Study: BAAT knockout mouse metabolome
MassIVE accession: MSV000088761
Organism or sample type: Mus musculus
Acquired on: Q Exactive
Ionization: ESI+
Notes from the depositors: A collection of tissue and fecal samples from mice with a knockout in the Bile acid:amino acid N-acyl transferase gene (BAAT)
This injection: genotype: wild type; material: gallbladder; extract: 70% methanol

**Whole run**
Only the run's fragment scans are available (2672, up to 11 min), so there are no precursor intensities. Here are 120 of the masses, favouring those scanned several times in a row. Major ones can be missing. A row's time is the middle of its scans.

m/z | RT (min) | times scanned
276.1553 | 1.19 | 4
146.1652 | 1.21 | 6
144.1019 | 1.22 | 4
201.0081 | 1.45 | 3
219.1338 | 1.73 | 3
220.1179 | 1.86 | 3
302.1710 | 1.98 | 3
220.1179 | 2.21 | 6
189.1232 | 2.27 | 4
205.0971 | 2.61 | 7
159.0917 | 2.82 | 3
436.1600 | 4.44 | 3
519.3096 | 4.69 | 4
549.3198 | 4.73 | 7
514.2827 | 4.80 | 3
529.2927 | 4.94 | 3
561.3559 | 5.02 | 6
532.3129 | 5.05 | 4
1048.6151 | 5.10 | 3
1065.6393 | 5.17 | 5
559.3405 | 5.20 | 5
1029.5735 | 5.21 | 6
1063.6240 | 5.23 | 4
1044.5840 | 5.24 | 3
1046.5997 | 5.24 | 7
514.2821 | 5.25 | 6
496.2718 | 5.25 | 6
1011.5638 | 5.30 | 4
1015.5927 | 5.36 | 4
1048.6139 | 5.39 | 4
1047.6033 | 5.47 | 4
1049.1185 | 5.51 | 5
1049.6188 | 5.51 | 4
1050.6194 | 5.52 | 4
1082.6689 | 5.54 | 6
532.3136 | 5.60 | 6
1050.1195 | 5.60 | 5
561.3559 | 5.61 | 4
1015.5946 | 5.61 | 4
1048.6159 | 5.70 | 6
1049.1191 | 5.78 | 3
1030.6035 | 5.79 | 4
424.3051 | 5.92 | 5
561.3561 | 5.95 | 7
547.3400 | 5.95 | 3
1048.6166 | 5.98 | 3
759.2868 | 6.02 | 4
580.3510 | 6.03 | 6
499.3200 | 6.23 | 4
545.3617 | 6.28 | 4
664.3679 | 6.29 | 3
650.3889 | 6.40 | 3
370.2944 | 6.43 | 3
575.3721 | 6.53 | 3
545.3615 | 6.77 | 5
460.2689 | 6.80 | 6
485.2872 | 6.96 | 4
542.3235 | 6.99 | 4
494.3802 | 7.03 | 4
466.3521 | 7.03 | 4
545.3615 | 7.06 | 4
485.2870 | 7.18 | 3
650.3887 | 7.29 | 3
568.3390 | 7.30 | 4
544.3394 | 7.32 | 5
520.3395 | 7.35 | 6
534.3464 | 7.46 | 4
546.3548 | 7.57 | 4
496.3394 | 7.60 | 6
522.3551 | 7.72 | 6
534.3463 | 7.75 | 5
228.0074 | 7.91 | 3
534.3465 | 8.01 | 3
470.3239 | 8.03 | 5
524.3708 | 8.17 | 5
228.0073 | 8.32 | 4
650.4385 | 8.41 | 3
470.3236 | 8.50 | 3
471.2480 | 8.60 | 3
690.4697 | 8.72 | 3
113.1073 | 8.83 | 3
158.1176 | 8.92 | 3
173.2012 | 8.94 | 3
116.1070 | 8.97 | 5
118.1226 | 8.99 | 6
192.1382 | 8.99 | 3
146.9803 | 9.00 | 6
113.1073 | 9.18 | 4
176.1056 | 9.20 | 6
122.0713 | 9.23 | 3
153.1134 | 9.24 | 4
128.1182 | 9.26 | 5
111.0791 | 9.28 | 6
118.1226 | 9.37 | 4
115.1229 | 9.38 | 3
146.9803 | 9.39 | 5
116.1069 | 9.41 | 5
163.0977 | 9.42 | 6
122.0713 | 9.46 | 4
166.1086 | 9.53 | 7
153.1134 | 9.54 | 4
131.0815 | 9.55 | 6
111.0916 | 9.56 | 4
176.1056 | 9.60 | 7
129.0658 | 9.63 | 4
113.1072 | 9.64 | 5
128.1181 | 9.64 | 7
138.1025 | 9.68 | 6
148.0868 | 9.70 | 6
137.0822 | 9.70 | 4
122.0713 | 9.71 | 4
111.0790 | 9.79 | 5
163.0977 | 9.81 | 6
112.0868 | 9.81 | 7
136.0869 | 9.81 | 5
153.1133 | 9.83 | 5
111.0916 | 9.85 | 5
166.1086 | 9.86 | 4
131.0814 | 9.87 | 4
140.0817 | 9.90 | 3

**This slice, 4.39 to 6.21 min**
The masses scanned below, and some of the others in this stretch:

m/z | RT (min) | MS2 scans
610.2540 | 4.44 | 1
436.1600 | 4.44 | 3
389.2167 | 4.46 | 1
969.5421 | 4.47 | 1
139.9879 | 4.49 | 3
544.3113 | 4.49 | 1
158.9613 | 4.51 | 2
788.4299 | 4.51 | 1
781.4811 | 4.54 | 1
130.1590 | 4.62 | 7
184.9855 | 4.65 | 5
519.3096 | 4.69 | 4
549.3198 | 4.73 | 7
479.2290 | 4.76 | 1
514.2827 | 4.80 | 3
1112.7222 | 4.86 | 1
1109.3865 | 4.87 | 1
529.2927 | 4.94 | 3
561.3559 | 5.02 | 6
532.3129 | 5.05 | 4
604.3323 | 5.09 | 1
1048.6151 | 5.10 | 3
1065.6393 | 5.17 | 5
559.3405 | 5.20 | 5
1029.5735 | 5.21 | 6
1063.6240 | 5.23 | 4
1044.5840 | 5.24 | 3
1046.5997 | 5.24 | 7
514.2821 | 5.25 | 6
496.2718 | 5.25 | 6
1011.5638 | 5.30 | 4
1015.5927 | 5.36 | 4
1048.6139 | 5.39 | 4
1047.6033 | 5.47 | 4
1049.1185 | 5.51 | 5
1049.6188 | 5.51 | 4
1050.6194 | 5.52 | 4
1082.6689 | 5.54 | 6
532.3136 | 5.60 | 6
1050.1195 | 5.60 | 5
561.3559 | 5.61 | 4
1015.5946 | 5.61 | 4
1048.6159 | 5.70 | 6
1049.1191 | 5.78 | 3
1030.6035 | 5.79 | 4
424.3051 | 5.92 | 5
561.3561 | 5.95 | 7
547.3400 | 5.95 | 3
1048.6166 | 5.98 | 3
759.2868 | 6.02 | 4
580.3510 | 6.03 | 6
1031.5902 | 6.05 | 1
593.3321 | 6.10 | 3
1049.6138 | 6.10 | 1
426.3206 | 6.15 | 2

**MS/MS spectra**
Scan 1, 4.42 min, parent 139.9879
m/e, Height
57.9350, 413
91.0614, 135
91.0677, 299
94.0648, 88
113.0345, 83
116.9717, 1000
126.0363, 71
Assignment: Unassigned.

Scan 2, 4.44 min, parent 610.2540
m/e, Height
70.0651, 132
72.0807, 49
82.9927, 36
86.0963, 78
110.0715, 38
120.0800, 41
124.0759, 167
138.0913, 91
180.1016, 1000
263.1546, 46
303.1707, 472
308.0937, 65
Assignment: Ranked ion formulas (unconfirmed): C35H36N3O7+ 0.19. By mass alone: 138.0913 C8H12NO+, 124.0759 C7H10NO+, 86.0963 C5H12N+, 70.0651 C4H8N+.

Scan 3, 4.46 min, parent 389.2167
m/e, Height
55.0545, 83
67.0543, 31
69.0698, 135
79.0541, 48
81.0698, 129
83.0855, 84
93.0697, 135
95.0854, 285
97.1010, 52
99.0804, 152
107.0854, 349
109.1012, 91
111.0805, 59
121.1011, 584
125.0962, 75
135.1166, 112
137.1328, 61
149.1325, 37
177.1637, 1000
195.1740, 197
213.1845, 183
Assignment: Ion C19H33O8+, likely [M+H]+ of C19H32O8; structure open. Confidence 0.86.
Assigned peaks: 55.0545: C4H7+; 69.0698: C5H9+; 79.0541: C6H7+; 81.0698: C6H9+; 83.0855: C6H11+; 93.0697: C7H9+; 95.0854: C7H11+; 97.1010: C7H13+; 99.0804: C6H11O+; 107.0854: C8H11+; 109.1012: C8H13+; 111.0805: C7H11O+; 121.1011: C9H13+; 125.0962: C8H13O+; 135.1166: C10H15+; 137.1328: C10H17+; 177.1637: C13H21+; 195.1740: C13H23O+; 213.1845: C13H25O2+

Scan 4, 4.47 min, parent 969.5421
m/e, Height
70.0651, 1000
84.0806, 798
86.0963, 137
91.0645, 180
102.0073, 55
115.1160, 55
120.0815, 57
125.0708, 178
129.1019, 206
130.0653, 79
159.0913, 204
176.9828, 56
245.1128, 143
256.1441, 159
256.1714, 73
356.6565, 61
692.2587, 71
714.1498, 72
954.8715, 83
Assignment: By mass alone: 159.0913 C10H11N2+, 130.0653 C9H8N+, 129.1019 C6H13N2O+, 125.0708 C6H9N2O+, 86.0963 C5H12N+, 84.0806 C5H10N+, 70.0651 C4H8N+. Often a marker: 159.0913 (tryptophan immonium), 84.0806 (lysine or pipecolate immonium), 70.0651 (proline immonium); isomers are possible.

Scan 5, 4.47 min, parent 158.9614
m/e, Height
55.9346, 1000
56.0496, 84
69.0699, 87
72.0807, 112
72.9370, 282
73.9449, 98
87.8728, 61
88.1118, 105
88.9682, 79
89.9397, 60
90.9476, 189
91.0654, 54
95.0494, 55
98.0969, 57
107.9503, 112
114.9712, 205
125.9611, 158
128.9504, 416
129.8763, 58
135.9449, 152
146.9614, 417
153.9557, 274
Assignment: Likely salt cluster ion. Confidence 0.80.

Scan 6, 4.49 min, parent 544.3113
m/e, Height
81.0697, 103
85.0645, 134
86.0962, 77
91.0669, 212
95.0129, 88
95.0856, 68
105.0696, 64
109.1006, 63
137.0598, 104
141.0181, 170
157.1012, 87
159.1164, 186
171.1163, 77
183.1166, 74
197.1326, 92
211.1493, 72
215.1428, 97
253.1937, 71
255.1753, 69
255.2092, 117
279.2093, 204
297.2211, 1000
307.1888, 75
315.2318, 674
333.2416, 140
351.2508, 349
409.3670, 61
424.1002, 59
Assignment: Ion C27H46NO10+, likely [M+NH4]+ of C27H42O10; structure open. This scan alone may not settle the call. Confidence 0.80.
Assigned peaks: 81.0697: C6H9+; 85.0645: C5H9O+; 95.0129: C5H3O2+; 95.0856: C7H11+; 105.0696: C8H9+; 109.1006: C8H13+; 137.0598: C8H9O2+; 141.0181: C6H5O4+; 157.1012: C12H13+; 159.1164: C12H15+; 171.1163: C13H15+; 183.1166: C14H15+; 197.1326: C15H17+; 215.1428: C15H19O+; 279.2093: C21H27+; 297.2211: C21H29O+; 307.1888: C18H27O4+; 315.2318: C21H31O2+; 333.2416: C21H33O3+

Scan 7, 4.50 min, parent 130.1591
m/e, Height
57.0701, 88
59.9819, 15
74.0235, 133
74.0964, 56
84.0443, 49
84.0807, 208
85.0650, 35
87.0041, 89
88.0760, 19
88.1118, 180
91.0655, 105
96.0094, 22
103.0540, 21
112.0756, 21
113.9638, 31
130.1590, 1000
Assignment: The ion is C8H20N+.

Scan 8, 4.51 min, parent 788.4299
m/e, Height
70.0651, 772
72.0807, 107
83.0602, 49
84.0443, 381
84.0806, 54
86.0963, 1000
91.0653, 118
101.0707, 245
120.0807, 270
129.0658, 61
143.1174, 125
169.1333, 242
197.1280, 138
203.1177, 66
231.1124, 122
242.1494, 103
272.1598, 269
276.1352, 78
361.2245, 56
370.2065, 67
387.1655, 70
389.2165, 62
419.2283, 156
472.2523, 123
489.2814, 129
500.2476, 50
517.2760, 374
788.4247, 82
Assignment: Ion C37H58N9O10+, likely [M+H]+ of C37H57N9O10; structure open. Confidence 0.80. Likely class: Polypeptides.
Assigned peaks: 70.0651: C4H8N+; 72.0807: C4H10N+; 83.0602: C4H7N2+; 84.0443: C4H6NO+; 84.0806: C5H10N+; 86.0963: C5H12N+; 101.0707: C4H9N2O+; 120.0807: C8H10N+; 129.0658: C5H9N2O2+; 143.1174: C7H15N2O+; 169.1333: C9H17N2O+; 197.1280: C10H17N2O2+; 203.1177: C12H15N2O+; 231.1124: C13H15N2O2+; 242.1494: C11H20N3O3+; 272.1598: C12H22N3O4+; 370.2065: C15H32NO9+; 788.4247: precursor

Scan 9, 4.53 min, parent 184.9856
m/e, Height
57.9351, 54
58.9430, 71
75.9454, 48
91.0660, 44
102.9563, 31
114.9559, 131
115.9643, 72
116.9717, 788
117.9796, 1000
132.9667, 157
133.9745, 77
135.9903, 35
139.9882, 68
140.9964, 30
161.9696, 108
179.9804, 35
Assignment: Likely inorganic or metal-containing ion. Confidence 0.80.

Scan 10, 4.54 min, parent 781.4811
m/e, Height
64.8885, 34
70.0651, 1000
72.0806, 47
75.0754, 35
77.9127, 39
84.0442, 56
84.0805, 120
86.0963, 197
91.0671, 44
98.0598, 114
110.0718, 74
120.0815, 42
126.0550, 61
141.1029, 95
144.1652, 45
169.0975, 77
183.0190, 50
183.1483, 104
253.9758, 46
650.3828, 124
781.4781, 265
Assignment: Tentative composition C37H65N8O10+. This ion alone may not settle the call. Confidence 0.53.
Assigned peaks: 70.0651: C4H8N+; 72.0806: C4H10N+; 84.0442: C4H6NO+; 84.0805: C5H10N+; 86.0963: C5H12N+; 98.0598: C5H8NO+; 110.0718: C5H8N3+; 120.0815: C8H10N+; 126.0550: C6H8NO2+; 141.1029: C7H13N2O+; 169.0975: C8H13N2O2+; 183.1483: C10H19N2O+; 781.4781: precursor

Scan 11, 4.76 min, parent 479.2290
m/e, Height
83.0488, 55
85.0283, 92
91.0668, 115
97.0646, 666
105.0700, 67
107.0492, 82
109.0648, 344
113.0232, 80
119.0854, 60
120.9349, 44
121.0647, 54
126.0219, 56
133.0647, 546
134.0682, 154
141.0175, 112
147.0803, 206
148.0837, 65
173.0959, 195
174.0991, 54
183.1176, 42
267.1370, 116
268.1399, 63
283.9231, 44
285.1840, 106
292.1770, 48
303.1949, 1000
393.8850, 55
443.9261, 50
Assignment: By mass alone: 121.0647 C8H9O+, 119.0854 C9H11+, 113.0232 C5H5O3+, 109.0648 C7H9O+, 107.0492 C7H7O+, 105.0700 C8H9+, 97.0646 C6H9O+, 85.0283 C4H5O2+, 83.0488 C5H7O+.

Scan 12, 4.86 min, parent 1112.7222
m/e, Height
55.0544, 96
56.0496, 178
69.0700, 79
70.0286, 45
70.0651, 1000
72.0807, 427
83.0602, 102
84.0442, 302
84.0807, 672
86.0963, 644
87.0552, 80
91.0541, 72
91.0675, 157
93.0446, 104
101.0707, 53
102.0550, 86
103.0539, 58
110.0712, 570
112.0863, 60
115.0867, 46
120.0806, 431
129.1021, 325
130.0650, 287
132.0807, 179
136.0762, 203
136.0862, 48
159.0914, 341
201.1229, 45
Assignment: By mass alone: 159.0914 C10H11N2+, 136.0762 C8H10NO+, 132.0807 C9H10N+, 130.0650 C9H8N+, 129.1021 C6H13N2O+, 120.0806 C8H10N+, 112.0863 C5H10N3+, 110.0712 C5H8N3+, 103.0539 C8H7+, 102.0550 C4H8NO2+, 101.0707 C4H9N2O+, 93.0446 C5H5N2+, 91.0541 C7H7+, 87.0552 C3H7N2O+, 86.0963 C5H12N+, 84.0807 C5H10N+, 84.0442 C4H6NO+, 83.0602 C4H7N2+, 72.0807 C4H10N+, 70.0651 C4H8N+, 69.0700 C5H9+, 56.0496 C3H6N+, 55.0544 C4H7+. Often a marker: 159.0914 (tryptophan immonium), 136.0762 (tyrosine immonium), 130.0650 (indole methylene); isomers are possible.

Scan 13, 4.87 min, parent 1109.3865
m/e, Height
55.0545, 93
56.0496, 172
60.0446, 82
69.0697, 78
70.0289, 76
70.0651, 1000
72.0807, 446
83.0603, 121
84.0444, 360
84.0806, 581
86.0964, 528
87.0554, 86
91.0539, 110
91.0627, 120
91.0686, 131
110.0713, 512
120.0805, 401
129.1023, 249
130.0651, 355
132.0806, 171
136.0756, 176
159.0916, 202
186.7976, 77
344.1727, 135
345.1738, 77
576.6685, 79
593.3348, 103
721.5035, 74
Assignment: Tentative composition C50H65N10O13S3+. Confidence 0.63.
Structure candidates for C50H64N10O13S3 [M+H]+, most likely first: CC(C)C(NC(=O)C1CSSCC(NC(=O)C(N)CC(=O)O)C(=O)NC(Cc2ccccc2)C(=O)NN(Cc2cccc3ccccc23)S(=O)(=O)NC(CCCCN)C(=O)NC(Cc2ccc(O)cc2)C(=O)N1)C(=O)O 0.05; CC(C)C(NC(=O)C1CSSCC(NC(=O)C(N)CC(=O)O)C(=O)NC(Cc2ccccc2)C(=O)NN(Cc2ccc3ccccc3c2)S(=O)(=O)NC(CCCCN)C(=O)NC(Cc2ccc(O)cc2)C(=O)N1)C(=O)O 0.05; something else 0.90
Assigned peaks: 55.0545: C4H7+; 56.0496: C3H6N+; 60.0446: C2H6NO+; 69.0697: C5H9+; 70.0289: C3H4NO+; 70.0651: C4H8N+; 72.0807: C4H10N+; 83.0603: C4H7N2+; 84.0444: C4H6NO+; 84.0806: C5H10N+; 86.0964: C5H12N+; 87.0554: C3H7N2O+; 91.0539: C7H7+; 110.0713: C5H8N3+; 120.0805: C8H10N+; 129.1023: C6H13N2O+; 130.0651: C9H8N+; 132.0806: C9H10N+; 136.0756: C8H10NO+; 159.0916: C10H11N2+

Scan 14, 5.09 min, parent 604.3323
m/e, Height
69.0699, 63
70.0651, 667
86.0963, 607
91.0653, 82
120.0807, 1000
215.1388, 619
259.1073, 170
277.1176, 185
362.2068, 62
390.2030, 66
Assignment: By mass alone: 120.0807 C8H10N+, 86.0963 C5H12N+, 70.0651 C4H8N+, 69.0699 C5H9+. Often a marker: 120.0807 (phenylalanine immonium), 86.0963 (leucine or isoleucine immonium), 70.0651 (proline immonium); isomers are possible.

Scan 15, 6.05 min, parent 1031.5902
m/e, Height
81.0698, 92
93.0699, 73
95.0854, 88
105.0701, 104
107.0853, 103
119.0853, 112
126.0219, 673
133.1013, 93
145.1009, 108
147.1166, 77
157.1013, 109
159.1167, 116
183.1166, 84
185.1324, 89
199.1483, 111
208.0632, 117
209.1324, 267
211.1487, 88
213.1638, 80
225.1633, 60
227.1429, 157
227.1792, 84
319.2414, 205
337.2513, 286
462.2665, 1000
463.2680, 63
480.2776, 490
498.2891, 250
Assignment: The ion is C52H91N2O14S2+. Confidence 1.00.
Assigned peaks: 81.0698: C6H9+; 93.0699: C7H9+; 95.0854: C7H11+; 105.0701: C8H9+; 107.0853: C8H11+; 119.0853: C9H11+; 126.0219: C2H8NO3S+; 133.1013: C10H13+; 145.1009: C11H13+; 147.1166: C11H15+; 157.1013: C12H13+; 159.1167: C12H15+; 183.1166: C14H15+; 185.1324: C14H17+; 199.1483: C15H19+; 208.0632: C7H14NO4S+; 211.1487: C16H19+; 213.1638: C16H21+; 225.1633: C17H21+; 227.1429: C16H19O+; 227.1792: C17H23+; 462.2665: C26H40NO4S+; 480.2776: C26H42NO5S+

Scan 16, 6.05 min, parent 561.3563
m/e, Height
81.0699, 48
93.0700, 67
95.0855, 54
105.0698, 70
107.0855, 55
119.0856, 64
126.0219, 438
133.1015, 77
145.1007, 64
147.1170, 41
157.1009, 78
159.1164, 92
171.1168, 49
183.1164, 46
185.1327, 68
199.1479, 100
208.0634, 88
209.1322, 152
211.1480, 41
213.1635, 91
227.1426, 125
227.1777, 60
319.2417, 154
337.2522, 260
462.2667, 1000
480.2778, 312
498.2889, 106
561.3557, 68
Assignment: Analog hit: Taurocholic acid | CC(CCC(=O)NCCS(=O)(=O)O)C1CCC2C3C(O)CC4CC(O)CCC4(C)C3CC(O)C12C | [M+NH4]+ | delta +28.0313 | +C2H4. Formula C28H49NO7S, [M+NH4]+. Treat the relationship as a lead only.
Assigned peaks: 81.0699: C6H9+; 93.0700: C7H9+; 95.0855: C7H11+; 105.0698: C8H9+; 107.0855: C8H11+; 119.0856: C9H11+; 126.0219: C2H8NO3S+; 133.1015: C10H13+; 145.1007: C11H13+; 147.1170: C11H15+; 157.1009: C12H13+; 159.1164: C12H15+; 171.1168: C13H15+; 183.1164: C14H15+; 185.1327: C14H17+; 199.1479: C15H19+; 208.0634: C7H14NO4S+; 211.1480: C16H19+; 213.1635: C16H21+; 227.1426: C16H19O+; 319.2417: C16H35N2O2S+; 337.2522: C16H37N2O3S+; 462.2667: C26H40NO4S+; 480.2778: C26H42NO5S+; 498.2889: C26H44NO6S+; 561.3557: precursor

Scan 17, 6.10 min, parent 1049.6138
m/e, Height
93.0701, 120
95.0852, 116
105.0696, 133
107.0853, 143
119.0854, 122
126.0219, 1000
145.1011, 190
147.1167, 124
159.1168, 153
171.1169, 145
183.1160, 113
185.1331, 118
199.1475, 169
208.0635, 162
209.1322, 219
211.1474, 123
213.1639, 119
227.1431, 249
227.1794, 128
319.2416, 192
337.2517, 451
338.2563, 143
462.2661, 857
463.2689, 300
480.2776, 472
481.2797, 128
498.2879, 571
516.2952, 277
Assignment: By mass alone: 171.1169 C13H15+, 159.1168 C12H15+, 147.1167 C11H15+, 145.1011 C11H13+, 119.0854 C9H11+, 107.0853 C8H11+, 105.0696 C8H9+, 95.0852 C7H11+, 93.0701 C7H9+.

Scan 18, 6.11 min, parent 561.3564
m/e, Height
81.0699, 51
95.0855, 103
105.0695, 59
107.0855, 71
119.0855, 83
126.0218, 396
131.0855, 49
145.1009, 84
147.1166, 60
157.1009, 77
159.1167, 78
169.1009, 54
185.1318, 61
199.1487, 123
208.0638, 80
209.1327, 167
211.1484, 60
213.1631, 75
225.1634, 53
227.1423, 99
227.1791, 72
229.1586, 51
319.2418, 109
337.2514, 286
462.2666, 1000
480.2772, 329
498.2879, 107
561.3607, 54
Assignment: Level 3: related to the [M+NH4]+ ion of Taurocholic acid, CC(CCC(=O)NCCS(=O)(=O)O)C1CCC2C3C(O)CC4CC(O)CCC4(C)C3CC(O)C12C, with +C2H4 (+28.0313 Da). Ion C28H53N2O7S+, neutral C28H49NO7S. The scaffold is a hypothesis.
Assigned peaks: 81.0699: C6H9+; 95.0855: C7H11+; 105.0695: C8H9+; 107.0855: C8H11+; 119.0855: C9H11+; 126.0218: C2H8NO3S+; 131.0855: C10H11+; 145.1009: C11H13+; 147.1166: C11H15+; 157.1009: C12H13+; 159.1167: C12H15+; 169.1009: C13H13+; 185.1318: C14H17+; 199.1487: C15H19+; 208.0638: C7H14NO4S+; 209.1327: C16H17+; 211.1484: C16H19+; 213.1631: C16H21+; 225.1634: C17H21+; 227.1423: C16H19O+; 227.1791: C17H23+; 319.2418: C16H35N2O2S+; 337.2514: C16H37N2O3S+; 462.2666: C26H40NO4S+; 480.2772: C26H42NO5S+; 498.2879: C26H44NO6S+; 561.3607: precursor

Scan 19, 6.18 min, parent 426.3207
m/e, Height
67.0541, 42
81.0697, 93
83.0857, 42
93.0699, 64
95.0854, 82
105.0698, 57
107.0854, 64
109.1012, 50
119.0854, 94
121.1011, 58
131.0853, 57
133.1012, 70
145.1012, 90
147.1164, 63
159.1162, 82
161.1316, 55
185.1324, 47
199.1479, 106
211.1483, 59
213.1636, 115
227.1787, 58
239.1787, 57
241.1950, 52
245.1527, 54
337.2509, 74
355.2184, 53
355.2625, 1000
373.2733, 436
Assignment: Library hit: cholic acid; C24H40O5; [M+NH4]+; CC(CCC(=O)O)C1CCC2C3C(O)CC4CC(O)CCC4(C)C3CC(O)C12C. No standard was run, so an isomer is possible.
Assigned peaks: 67.0541: C5H7+; 81.0697: C6H9+; 83.0857: C6H11+; 93.0699: C7H9+; 95.0854: C7H11+; 105.0698: C8H9+; 107.0854: C8H11+; 109.1012: C8H13+; 119.0854: C9H11+; 121.1011: C9H13+; 131.0853: C10H11+; 133.1012: C10H13+; 145.1012: C11H13+; 147.1164: C11H15+; 159.1162: C12H15+; 161.1316: C12H17+; 185.1324: C14H17+; 199.1479: C15H19+; 211.1483: C16H19+; 213.1636: C16H21+; 227.1787: C17H23+; 337.2509: C24H33O+; 355.2625: C24H35O2+; 373.2733: C24H37O3+ (2 H2O + NH3 lost)

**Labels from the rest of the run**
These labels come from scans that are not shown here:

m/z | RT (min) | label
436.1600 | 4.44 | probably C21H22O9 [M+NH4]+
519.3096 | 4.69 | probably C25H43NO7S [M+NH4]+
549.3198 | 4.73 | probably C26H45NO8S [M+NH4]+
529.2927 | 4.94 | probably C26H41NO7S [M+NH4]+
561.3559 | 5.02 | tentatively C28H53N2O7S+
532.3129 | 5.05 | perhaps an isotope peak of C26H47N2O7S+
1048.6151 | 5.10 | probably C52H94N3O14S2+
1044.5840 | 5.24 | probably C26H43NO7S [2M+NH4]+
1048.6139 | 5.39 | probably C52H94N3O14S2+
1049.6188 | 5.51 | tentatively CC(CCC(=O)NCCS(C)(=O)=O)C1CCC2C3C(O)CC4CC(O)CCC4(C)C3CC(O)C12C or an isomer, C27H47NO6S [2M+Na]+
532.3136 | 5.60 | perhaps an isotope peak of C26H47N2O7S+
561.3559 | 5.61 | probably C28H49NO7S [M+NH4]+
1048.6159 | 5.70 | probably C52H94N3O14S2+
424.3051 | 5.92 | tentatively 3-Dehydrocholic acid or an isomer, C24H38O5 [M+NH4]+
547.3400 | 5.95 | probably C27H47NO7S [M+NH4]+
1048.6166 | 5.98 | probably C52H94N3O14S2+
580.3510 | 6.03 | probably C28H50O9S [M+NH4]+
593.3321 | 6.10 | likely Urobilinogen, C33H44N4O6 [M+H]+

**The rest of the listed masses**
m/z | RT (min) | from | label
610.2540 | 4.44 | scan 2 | no label
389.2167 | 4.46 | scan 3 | probably C19H32O8 [M+H]+
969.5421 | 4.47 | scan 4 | no label
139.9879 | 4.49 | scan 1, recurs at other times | no label (perhaps background, or a peak's tail)
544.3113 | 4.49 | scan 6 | probably C27H42O10 [M+NH4]+
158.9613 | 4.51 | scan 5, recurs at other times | probably a salt cluster ion (perhaps background, or a peak's tail)
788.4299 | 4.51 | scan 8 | probably C37H57N9O10 [M+H]+
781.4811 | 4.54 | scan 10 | tentatively C37H65N8O10+
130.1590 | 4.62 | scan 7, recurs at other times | probably C8H20N+ (perhaps background, or a peak's tail)
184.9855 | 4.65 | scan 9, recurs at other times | probably an inorganic or metal-containing ion (perhaps background, or a peak's tail)
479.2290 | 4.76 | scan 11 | no label
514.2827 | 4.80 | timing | probably [M+H-H2O]+ of the molecule that gives 549.3198 (C26H45NO8S)
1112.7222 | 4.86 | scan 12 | no label
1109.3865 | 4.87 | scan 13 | tentatively C50H65N10O13S3+
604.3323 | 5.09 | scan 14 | no label
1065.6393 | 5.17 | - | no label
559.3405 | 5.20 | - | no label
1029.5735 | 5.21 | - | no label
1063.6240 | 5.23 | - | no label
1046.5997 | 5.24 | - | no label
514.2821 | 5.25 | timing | probably [M+H]+ of the molecule that gives 1044.5840 (C26H43NO7S)
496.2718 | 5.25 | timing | probably [M+H-H2O]+ of the molecule that gives 1044.5840 (C26H43NO7S)
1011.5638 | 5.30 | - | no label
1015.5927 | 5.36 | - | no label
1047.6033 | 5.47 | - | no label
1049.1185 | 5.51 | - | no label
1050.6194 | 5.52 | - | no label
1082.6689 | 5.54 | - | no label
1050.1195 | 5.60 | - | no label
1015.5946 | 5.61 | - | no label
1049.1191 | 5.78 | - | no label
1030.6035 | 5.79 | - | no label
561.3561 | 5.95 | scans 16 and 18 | probably C28H49NO7S [M+NH4]+
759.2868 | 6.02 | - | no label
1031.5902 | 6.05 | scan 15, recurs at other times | C52H91N2O14S2+ (perhaps background, or a peak's tail)
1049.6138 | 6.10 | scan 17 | no label
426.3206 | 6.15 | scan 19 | putatively cholic acid, C24H40O5 [M+NH4]+

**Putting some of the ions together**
- At 4.73 min, 2 masses probably come from one molecule, C26H45NO8S: 549.3198 [M+NH4]+ and 514.2827 [M+H-H2O]+.
- At 5.24 min, 3 masses probably come from one molecule, C26H43NO7S: 1044.5840 [2M+NH4]+, 514.2821 [M+H]+ and 496.2718 [M+H-H2O]+.